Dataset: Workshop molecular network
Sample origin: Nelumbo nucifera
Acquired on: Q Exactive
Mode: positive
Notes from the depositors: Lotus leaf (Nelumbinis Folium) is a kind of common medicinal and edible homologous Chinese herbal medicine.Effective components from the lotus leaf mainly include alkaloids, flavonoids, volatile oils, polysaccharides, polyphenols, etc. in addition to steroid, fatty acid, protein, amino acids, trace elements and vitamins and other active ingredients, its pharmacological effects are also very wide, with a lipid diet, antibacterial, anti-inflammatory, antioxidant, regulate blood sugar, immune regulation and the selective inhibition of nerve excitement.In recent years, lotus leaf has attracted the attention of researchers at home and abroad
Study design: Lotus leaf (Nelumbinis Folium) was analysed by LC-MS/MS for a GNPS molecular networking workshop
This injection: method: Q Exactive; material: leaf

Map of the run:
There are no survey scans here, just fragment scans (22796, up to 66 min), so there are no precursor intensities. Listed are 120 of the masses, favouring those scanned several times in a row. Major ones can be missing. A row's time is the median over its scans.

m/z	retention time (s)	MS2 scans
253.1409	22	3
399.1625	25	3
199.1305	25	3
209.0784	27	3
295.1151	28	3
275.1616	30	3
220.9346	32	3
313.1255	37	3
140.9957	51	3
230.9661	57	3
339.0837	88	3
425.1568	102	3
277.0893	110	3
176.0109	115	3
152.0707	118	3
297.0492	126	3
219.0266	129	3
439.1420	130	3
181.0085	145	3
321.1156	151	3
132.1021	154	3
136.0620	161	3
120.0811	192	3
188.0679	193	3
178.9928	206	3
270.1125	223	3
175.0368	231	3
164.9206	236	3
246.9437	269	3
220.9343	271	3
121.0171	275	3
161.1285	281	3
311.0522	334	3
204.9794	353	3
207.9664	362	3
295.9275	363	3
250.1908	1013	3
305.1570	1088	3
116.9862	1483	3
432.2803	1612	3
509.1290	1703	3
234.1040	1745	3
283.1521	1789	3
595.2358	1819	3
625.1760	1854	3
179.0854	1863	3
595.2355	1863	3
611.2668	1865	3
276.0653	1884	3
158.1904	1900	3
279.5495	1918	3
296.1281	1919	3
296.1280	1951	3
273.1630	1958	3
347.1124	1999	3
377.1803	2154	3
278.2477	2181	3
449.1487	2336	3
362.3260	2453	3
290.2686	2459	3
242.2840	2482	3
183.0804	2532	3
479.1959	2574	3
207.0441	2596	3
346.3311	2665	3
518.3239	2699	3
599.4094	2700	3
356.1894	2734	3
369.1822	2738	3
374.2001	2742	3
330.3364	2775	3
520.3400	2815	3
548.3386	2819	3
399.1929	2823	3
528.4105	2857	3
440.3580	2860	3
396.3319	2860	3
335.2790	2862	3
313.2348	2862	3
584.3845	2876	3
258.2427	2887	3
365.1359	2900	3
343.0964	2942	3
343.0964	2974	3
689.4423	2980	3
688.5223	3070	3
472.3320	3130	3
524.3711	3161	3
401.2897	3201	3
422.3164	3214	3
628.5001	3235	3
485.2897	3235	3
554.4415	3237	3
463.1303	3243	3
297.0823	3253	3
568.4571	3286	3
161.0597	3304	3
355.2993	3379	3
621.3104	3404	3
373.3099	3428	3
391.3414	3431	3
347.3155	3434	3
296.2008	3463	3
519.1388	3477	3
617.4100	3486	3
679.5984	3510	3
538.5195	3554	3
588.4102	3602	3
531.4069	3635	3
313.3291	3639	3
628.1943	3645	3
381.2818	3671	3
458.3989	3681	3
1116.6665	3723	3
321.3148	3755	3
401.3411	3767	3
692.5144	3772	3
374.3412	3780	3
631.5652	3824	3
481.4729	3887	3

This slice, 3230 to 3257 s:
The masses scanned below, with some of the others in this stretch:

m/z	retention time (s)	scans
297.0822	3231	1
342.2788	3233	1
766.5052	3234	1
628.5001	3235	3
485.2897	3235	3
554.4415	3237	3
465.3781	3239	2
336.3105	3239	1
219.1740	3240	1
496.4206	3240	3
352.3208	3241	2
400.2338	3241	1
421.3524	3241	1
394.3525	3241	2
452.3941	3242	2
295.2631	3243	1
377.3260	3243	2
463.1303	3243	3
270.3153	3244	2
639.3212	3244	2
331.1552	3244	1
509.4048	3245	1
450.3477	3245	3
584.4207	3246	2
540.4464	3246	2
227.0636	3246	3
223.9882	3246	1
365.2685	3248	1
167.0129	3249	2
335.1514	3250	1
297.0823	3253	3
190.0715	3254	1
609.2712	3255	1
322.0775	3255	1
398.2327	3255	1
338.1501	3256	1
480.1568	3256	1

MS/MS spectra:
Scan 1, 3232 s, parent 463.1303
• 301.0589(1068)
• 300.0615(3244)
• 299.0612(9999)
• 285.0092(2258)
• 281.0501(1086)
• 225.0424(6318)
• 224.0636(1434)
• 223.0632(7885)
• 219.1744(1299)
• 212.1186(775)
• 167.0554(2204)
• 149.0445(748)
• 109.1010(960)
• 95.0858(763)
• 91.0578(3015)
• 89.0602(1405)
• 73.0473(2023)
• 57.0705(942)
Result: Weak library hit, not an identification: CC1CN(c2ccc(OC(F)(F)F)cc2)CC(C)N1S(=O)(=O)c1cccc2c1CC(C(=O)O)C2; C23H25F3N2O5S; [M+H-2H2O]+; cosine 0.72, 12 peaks. By mass alone: 149.0445 C5H9O5+, 109.1010 C8H13+, 95.0858 C7H11+, 89.0602 C4H9O2+.

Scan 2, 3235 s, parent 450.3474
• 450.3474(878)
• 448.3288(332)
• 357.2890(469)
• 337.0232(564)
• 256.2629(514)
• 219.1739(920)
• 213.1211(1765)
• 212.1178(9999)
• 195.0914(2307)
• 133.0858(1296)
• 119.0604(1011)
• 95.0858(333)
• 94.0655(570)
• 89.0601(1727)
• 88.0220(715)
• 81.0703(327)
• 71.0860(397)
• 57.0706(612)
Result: Likely formula C29H43N3O ([M+H]+, ion C29H44N3O+). Confidence 0.91.
Peak formulas, by exact mass: 57.0706 = C4H9+ | 94.0655 = C6H8N+ | 119.0604 = C7H7N2+ | 195.0914 = C13H11N2+ | 212.1178 = C13H14N3+ | 219.1739 = C15H23O+ | 256.2629 = C16H34NO+ | 450.3474 = C29H44N3O+ precursor
Structure candidates for C29H43N3O [M+H]+, most likely first: CCCCCCCCCCCCCCCC(=O)NC(=Nc1ccccc1)Nc1ccccc1 (in silico): 0.22 | not listed: 0.78

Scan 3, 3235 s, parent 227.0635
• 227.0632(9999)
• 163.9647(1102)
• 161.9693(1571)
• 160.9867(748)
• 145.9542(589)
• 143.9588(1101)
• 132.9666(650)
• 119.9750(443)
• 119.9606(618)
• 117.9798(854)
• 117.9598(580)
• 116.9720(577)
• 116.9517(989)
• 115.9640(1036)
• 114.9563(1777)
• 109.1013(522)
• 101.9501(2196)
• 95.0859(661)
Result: Unknown.

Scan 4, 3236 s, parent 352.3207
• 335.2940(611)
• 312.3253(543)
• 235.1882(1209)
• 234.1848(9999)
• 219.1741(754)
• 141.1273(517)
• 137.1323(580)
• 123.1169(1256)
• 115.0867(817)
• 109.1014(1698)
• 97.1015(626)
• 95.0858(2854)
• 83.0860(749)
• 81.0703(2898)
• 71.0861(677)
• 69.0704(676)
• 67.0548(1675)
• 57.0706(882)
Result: Composition C22H42NO2+; not identified further. Much of the strong signal is not assigned to this ion.

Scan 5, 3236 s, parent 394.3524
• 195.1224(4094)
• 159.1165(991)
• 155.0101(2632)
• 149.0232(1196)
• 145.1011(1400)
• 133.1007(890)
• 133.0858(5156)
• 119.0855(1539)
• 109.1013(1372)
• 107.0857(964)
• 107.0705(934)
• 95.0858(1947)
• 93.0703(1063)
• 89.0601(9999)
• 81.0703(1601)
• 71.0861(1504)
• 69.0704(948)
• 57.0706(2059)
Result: Best ion formula, uncertain: C21H48NO5+. Confidence 0.67.
Peak formulas, by exact mass: 57.0706 = C4H9+ | 69.0704 = C5H9+ | 71.0861 = C5H11+ | 81.0703 = C6H9+ | 93.0703 = C7H9+ | 95.0858 = C7H11+ | 107.0705 = C4H11O3+ | 107.0857 = C8H11+ | 109.1013 = C8H13+ | 119.0855 = C9H11+ | 133.1007 = C10H13+ | 145.1011 = C11H13+ | 159.1165 = C12H15+ | 195.1224 = C8H19O5+
Structure candidates for C21H44O5 [M+NH4]+, most likely first: 2-[2-[2-(2-tridecoxyethoxy)ethoxy]ethoxy]ethanol, CCCCCCCCCCCCCOCCOCCOCCOCCO: 0.13 | 2-[2-[2-(2-tridecan-7-yloxyethoxy)ethoxy]ethoxy]ethanol, CCCCCCC(CCCCCC)OCCOCCOCCOCCO: 0.04 | CCCCCCCCCCCC(C)OCCOCCOCCOCCO (in silico): 0.04 | not listed: 0.79

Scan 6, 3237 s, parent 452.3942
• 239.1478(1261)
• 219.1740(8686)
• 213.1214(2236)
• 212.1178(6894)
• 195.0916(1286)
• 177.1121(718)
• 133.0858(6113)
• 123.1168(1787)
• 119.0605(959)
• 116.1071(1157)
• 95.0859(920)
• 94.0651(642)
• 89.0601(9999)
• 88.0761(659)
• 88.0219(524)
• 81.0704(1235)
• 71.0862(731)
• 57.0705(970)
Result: Best ion formula, uncertain: C24H54NO6+. This spectrum alone may not be enough to confirm it. Confidence 0.60.
Peak formulas, by exact mass: 57.0705 = C4H9+ | 71.0862 = C5H11+ | 81.0704 = C6H9+ | 95.0859 = C7H11+ | 123.1168 = C9H15+ | 219.1740 = C15H23O+
Structure candidates for C24H50O6 [M+NH4]+, most likely first: CCCCCCCCCCCCCCOCCOCCOCCOCCOCCO: 0.28 | not listed: 0.72

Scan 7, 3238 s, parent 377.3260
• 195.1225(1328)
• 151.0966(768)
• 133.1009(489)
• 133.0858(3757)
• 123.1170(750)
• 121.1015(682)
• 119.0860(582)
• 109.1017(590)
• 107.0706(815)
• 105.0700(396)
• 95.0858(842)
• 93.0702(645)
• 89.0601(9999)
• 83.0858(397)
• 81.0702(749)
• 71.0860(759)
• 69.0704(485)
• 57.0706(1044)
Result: Likely formula C21H44O5 ([M+H]+, ion C21H45O5+). Confidence 0.92.
Peak formulas, by exact mass: 57.0706 = C4H9+ | 69.0704 = C5H9+ | 71.0860 = C5H11+ | 81.0702 = C6H9+ | 93.0702 = C7H9+ | 95.0858 = C7H11+ | 107.0706 = C4H11O3+ | 109.1017 = C8H13+ | 119.0860 = C9H11+ | 121.1015 = C9H13+ | 123.1170 = C9H15+ | 133.1009 = C10H13+ | 151.0966 = C6H15O4+ | 195.1225 = C8H19O5+
Structure candidates for C21H44O5 [M+H]+, most likely first: 2-[2-[2-(2-tridecoxyethoxy)ethoxy]ethoxy]ethanol, CCCCCCCCCCCCCOCCOCCOCCOCCO: 0.17 | not listed: 0.83

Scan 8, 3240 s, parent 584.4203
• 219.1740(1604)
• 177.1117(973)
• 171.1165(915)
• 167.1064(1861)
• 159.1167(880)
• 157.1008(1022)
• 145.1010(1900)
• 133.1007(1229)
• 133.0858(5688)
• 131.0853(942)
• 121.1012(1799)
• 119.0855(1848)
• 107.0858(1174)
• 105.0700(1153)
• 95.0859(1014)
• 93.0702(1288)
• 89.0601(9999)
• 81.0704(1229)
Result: By mass alone: 171.1165 C13H15+, 159.1167 C12H15+, 157.1008 C12H13+, 145.1010 C11H13+, 133.0858 C6H13O3+, 131.0853 C10H11+, 121.1012 C9H13+, 119.0855 C9H11+, 107.0858 C8H11+, 105.0700 C8H9+, 95.0859 C7H11+, 93.0702 C7H9+, 89.0601 C4H9O2+, 81.0704 C6H9+.

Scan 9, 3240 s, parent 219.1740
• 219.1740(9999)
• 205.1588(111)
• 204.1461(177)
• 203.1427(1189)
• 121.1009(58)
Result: Composition C15H23O+; not identified further. Possibly formed in the source. Confidence 0.99.
Peak formulas, by exact mass: 121.1009 = C9H13+ | 203.1427 = C14H19O+ | 205.1588 = C14H21O+ | 219.1740 = C15H23O+ precursor

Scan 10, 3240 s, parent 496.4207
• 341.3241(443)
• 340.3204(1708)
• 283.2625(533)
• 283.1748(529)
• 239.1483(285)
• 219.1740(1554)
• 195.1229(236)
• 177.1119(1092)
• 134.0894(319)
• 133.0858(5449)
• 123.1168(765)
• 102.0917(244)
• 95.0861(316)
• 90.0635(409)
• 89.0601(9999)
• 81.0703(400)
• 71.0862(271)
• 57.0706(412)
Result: By mass alone: 133.0858 C6H13O3+, 123.1168 C9H15+, 89.0601 C4H9O2+.

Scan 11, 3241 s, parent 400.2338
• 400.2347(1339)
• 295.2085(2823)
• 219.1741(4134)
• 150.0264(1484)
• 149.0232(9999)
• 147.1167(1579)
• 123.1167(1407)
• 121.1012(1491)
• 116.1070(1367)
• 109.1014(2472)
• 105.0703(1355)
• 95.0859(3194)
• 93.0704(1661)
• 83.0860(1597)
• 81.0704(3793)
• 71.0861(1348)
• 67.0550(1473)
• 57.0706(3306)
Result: By mass alone: 149.0232 C8H5O3+, 147.1167 C11H15+, 123.1167 C9H15+, 121.1012 C9H13+, 116.1070 C6H14NO+, 109.1014 C8H13+, 105.0703 C8H9+, 95.0859 C7H11+, 93.0704 C7H9+, 83.0860 C6H11+, 81.0704 C6H9+.

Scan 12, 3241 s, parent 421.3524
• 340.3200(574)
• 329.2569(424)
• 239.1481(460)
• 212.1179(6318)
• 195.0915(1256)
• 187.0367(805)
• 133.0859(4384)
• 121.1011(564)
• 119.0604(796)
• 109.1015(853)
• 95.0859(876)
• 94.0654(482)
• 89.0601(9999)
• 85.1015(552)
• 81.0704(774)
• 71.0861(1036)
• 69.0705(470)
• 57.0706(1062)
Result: Composition C23H49O6+; not identified further. This ion alone may not settle the call. Confidence 0.94.
Peak formulas, by exact mass: 57.0706 = C4H9+ | 69.0705 = C5H9+ | 71.0861 = C5H11+ | 81.0704 = C6H9+ | 85.1015 = C6H13+ | 95.0859 = C7H11+ | 109.1015 = C8H13+ | 121.1011 = C9H13+

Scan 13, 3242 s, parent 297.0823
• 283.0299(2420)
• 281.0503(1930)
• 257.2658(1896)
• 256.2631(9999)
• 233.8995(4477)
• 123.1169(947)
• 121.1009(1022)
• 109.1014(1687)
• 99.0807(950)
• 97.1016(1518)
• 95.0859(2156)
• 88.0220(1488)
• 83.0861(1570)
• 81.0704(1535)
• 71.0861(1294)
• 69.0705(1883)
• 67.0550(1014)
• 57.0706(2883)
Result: By mass alone: 95.0859 C7H11+, 83.0861 C6H11+, 81.0704 C6H9+.

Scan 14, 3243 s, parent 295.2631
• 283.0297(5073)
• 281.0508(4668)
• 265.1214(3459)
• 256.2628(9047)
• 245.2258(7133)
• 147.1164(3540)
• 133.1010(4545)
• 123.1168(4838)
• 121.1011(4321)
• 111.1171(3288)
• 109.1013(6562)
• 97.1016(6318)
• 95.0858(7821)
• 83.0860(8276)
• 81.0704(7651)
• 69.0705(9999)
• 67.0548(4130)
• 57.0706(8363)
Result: Tentatively the lipid FA 18:1;O methyl ester (C19H36O3, [M+H-H2O]+). Confidence 0.63.
Peak formulas, by exact mass: 57.0706 = C4H9+ | 67.0548 = C5H7+ | 69.0705 = C5H9+ | 81.0704 = C6H9+ | 83.0860 = C6H11+ | 95.0858 = C7H11+ | 97.1016 = C7H13+ | 109.1013 = C8H13+ | 111.1171 = C8H15+ | 121.1011 = C9H13+ | 123.1168 = C9H15+ | 133.1010 = C10H13+ | 147.1164 = C11H15+ | 245.2258 = C18H29+

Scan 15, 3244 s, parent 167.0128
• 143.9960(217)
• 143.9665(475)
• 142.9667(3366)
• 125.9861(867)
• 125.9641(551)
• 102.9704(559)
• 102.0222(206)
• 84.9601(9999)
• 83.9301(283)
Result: Reads as inorganic or metal-containing ion. Confidence 0.80.

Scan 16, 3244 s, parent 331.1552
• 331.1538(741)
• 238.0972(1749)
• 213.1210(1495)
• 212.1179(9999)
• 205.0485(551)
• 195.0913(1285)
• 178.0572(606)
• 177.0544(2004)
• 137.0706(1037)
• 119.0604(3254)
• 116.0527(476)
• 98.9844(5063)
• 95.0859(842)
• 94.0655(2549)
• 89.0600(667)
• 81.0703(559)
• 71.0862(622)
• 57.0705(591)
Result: Best ion formula, uncertain: C20H19N4O+. Confidence 0.69. Class: Benzene and substituted derivatives.
Peak formulas, by exact mass: 57.0705 = C4H9+ | 71.0862 = C5H11+ | 81.0703 = C6H9+ | 94.0655 = C6H8N+ | 95.0859 = C7H11+ | 119.0604 = C7H7N2+ | 137.0706 = C7H9N2O+ | 195.0913 = C13H11N2+ | 212.1179 = C13H14N3+ | 238.0972 = C14H12N3O+ | 331.1538 = C20H19N4O+ precursor
Structure candidates for C20H18N4O [M+H]+, most likely first: 1-(N,N'-diphenylcarbamimidoyl)-3-phenylurea, O=C(NC(=Nc1ccccc1)Nc1ccccc1)Nc1ccccc1: 0.34 | not listed: 0.66

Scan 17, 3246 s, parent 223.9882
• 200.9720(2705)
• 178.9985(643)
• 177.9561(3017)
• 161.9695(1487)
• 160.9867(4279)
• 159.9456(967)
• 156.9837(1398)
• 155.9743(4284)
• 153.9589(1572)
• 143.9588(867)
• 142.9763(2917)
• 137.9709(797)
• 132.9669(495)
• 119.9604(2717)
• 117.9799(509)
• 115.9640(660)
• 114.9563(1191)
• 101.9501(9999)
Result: Reads as inorganic or metal-containing ion. Confidence 0.80.

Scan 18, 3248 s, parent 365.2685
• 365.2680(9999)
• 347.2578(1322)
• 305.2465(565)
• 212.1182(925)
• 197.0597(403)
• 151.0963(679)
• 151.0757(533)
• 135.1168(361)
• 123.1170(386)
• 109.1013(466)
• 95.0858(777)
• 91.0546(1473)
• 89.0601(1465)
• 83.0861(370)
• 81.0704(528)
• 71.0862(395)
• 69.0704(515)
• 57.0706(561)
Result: Likely formula C22H36O4 ([M+H]+, ion C22H37O4+). Confidence 0.84.
Peak formulas, by exact mass: 57.0706 = C4H9+ | 69.0704 = C5H9+ | 71.0862 = C5H11+ | 81.0704 = C6H9+ | 83.0861 = C6H11+ | 91.0546 = C7H7+ | 95.0858 = C7H11+ | 109.1013 = C8H13+ | 123.1170 = C9H15+ | 135.1168 = C10H15+ | 151.0757 = C9H11O2+ | 151.0963 = C6H15O4+ | 347.2578 = C22H35O3+ | 365.2680 = C22H37O4+ precursor

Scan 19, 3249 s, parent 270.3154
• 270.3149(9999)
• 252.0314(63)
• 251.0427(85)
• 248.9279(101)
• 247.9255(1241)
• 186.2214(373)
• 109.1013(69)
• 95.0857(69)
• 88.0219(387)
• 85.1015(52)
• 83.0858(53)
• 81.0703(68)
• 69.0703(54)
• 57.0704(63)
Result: Composition C18H40N+; not identified further.

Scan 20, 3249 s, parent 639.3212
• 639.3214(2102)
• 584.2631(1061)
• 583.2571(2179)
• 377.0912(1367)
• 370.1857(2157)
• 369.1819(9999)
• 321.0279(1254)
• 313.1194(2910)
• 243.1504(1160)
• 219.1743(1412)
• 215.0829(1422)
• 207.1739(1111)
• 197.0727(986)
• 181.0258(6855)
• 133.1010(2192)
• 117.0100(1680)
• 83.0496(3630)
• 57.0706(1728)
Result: By mass alone: 133.1010 C10H13+, 83.0496 C5H7O+.

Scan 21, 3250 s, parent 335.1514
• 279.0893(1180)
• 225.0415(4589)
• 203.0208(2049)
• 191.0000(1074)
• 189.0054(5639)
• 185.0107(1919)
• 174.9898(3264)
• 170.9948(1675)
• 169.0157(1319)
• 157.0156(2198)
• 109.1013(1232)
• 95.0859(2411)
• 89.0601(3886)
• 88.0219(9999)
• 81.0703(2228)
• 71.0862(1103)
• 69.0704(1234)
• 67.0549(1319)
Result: Losses from the precursor: C4H8 to 279.0893. By mass alone: 109.1013 C8H13+, 95.0859 C7H11+, 89.0601 C4H9O2+, 81.0703 C6H9+, 69.0704 C5H9+.

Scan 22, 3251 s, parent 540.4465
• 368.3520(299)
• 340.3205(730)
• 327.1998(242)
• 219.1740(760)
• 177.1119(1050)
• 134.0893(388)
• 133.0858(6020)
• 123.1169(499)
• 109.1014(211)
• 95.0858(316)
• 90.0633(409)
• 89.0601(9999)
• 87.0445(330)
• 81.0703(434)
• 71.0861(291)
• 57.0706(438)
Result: Likely formula C28H58O8 ([M+NH4]+, ion C28H62NO8+). Confidence 0.89.
Peak formulas, by exact mass: 57.0706 = C4H9+ | 81.0703 = C6H9+ | 123.1169 = C9H15+ | 219.1740 = C15H23O+
Structure candidates for C28H58O8 [M+NH4]+, most likely first: CCCCCCCCCCCCCCOCCOCCOCCOCCOCCOCCOCCO: 0.21 | CCCCCCCCCCCCC(C)OCCOCCOCCOCCOCCOCCOCCO (in silico): 0.08 | not listed: 0.71

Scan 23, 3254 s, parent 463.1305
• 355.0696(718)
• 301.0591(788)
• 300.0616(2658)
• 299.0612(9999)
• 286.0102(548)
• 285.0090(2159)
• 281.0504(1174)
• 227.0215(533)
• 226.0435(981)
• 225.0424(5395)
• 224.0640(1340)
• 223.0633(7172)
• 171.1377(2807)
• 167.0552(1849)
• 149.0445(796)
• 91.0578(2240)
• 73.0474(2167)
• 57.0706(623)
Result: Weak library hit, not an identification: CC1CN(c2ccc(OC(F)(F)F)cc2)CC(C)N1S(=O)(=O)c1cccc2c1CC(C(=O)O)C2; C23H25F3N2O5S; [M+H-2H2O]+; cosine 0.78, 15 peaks. By mass alone: 171.1377 C10H19O2+, 149.0445 C5H9O5+.

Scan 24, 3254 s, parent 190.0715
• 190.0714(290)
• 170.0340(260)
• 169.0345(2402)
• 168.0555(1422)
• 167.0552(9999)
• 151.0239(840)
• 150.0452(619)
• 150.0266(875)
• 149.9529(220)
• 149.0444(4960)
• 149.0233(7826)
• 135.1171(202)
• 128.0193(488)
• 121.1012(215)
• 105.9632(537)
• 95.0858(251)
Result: Reads as siloxane background ion. Confidence 0.95.

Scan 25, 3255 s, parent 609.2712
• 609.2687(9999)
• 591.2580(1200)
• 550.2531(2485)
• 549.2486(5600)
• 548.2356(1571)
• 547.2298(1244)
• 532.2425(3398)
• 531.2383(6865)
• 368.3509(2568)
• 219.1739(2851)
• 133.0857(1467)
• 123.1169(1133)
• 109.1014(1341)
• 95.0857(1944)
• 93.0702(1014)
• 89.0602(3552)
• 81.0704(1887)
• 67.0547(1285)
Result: By mass alone: 133.0857 C6H13O3+, 123.1169 C9H15+, 109.1014 C8H13+, 95.0857 C7H11+, 93.0702 C7H9+, 89.0602 C4H9O2+, 81.0704 C6H9+, 67.0547 C5H7+.

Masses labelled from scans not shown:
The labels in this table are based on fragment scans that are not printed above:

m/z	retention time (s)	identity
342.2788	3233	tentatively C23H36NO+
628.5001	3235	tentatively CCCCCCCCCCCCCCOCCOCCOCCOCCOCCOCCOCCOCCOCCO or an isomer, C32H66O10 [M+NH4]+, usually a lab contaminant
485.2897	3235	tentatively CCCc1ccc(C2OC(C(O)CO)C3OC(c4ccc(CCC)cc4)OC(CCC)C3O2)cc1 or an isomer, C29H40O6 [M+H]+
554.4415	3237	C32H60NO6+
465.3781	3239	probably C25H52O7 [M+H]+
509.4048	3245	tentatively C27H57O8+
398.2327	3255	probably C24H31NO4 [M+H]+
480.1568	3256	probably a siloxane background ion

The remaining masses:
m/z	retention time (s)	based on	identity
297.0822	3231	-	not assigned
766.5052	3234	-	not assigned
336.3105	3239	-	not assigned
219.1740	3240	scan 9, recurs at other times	C15H23O+ (perhaps background, or a peak's tail)
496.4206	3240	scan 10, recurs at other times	not assigned (perhaps background, or a peak's tail)
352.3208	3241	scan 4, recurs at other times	probably C22H42NO2+ (the spectrum may be mixed) (perhaps background, or a peak's tail)
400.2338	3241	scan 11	not assigned
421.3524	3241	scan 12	probably C23H49O6+
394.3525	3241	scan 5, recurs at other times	tentatively C21H48NO5+ (perhaps background, or a peak's tail)
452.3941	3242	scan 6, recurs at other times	tentatively C24H54NO6+ (perhaps background, or a peak's tail)
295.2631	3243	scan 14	tentatively FA 18:1;O methyl ester, C19H36O3 [M+H-H2O]+
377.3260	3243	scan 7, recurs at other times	probably C21H44O5 [M+H]+ (perhaps background, or a peak's tail)
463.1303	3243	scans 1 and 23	not assigned
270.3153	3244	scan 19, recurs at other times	probably C18H40N+ (perhaps background, or a peak's tail)
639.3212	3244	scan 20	not assigned
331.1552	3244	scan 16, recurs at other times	tentatively C20H19N4O+ (perhaps background, or a peak's tail)
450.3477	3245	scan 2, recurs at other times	probably C29H43N3O [M+H]+ (perhaps background, or a peak's tail)
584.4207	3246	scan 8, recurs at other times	not assigned (perhaps background, or a peak's tail)
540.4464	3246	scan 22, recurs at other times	probably C28H58O8 [M+NH4]+ (perhaps background, or a peak's tail)
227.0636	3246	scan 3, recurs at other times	not assigned (perhaps background, or a peak's tail)
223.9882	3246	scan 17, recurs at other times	probably an inorganic or metal-containing ion (perhaps background, or a peak's tail)
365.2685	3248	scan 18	probably C22H36O4 [M+H]+
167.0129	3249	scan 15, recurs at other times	probably an inorganic or metal-containing ion (perhaps background, or a peak's tail)
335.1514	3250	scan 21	not assigned
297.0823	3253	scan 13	not assigned
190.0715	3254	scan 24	probably a siloxane background ion
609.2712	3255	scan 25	not assigned
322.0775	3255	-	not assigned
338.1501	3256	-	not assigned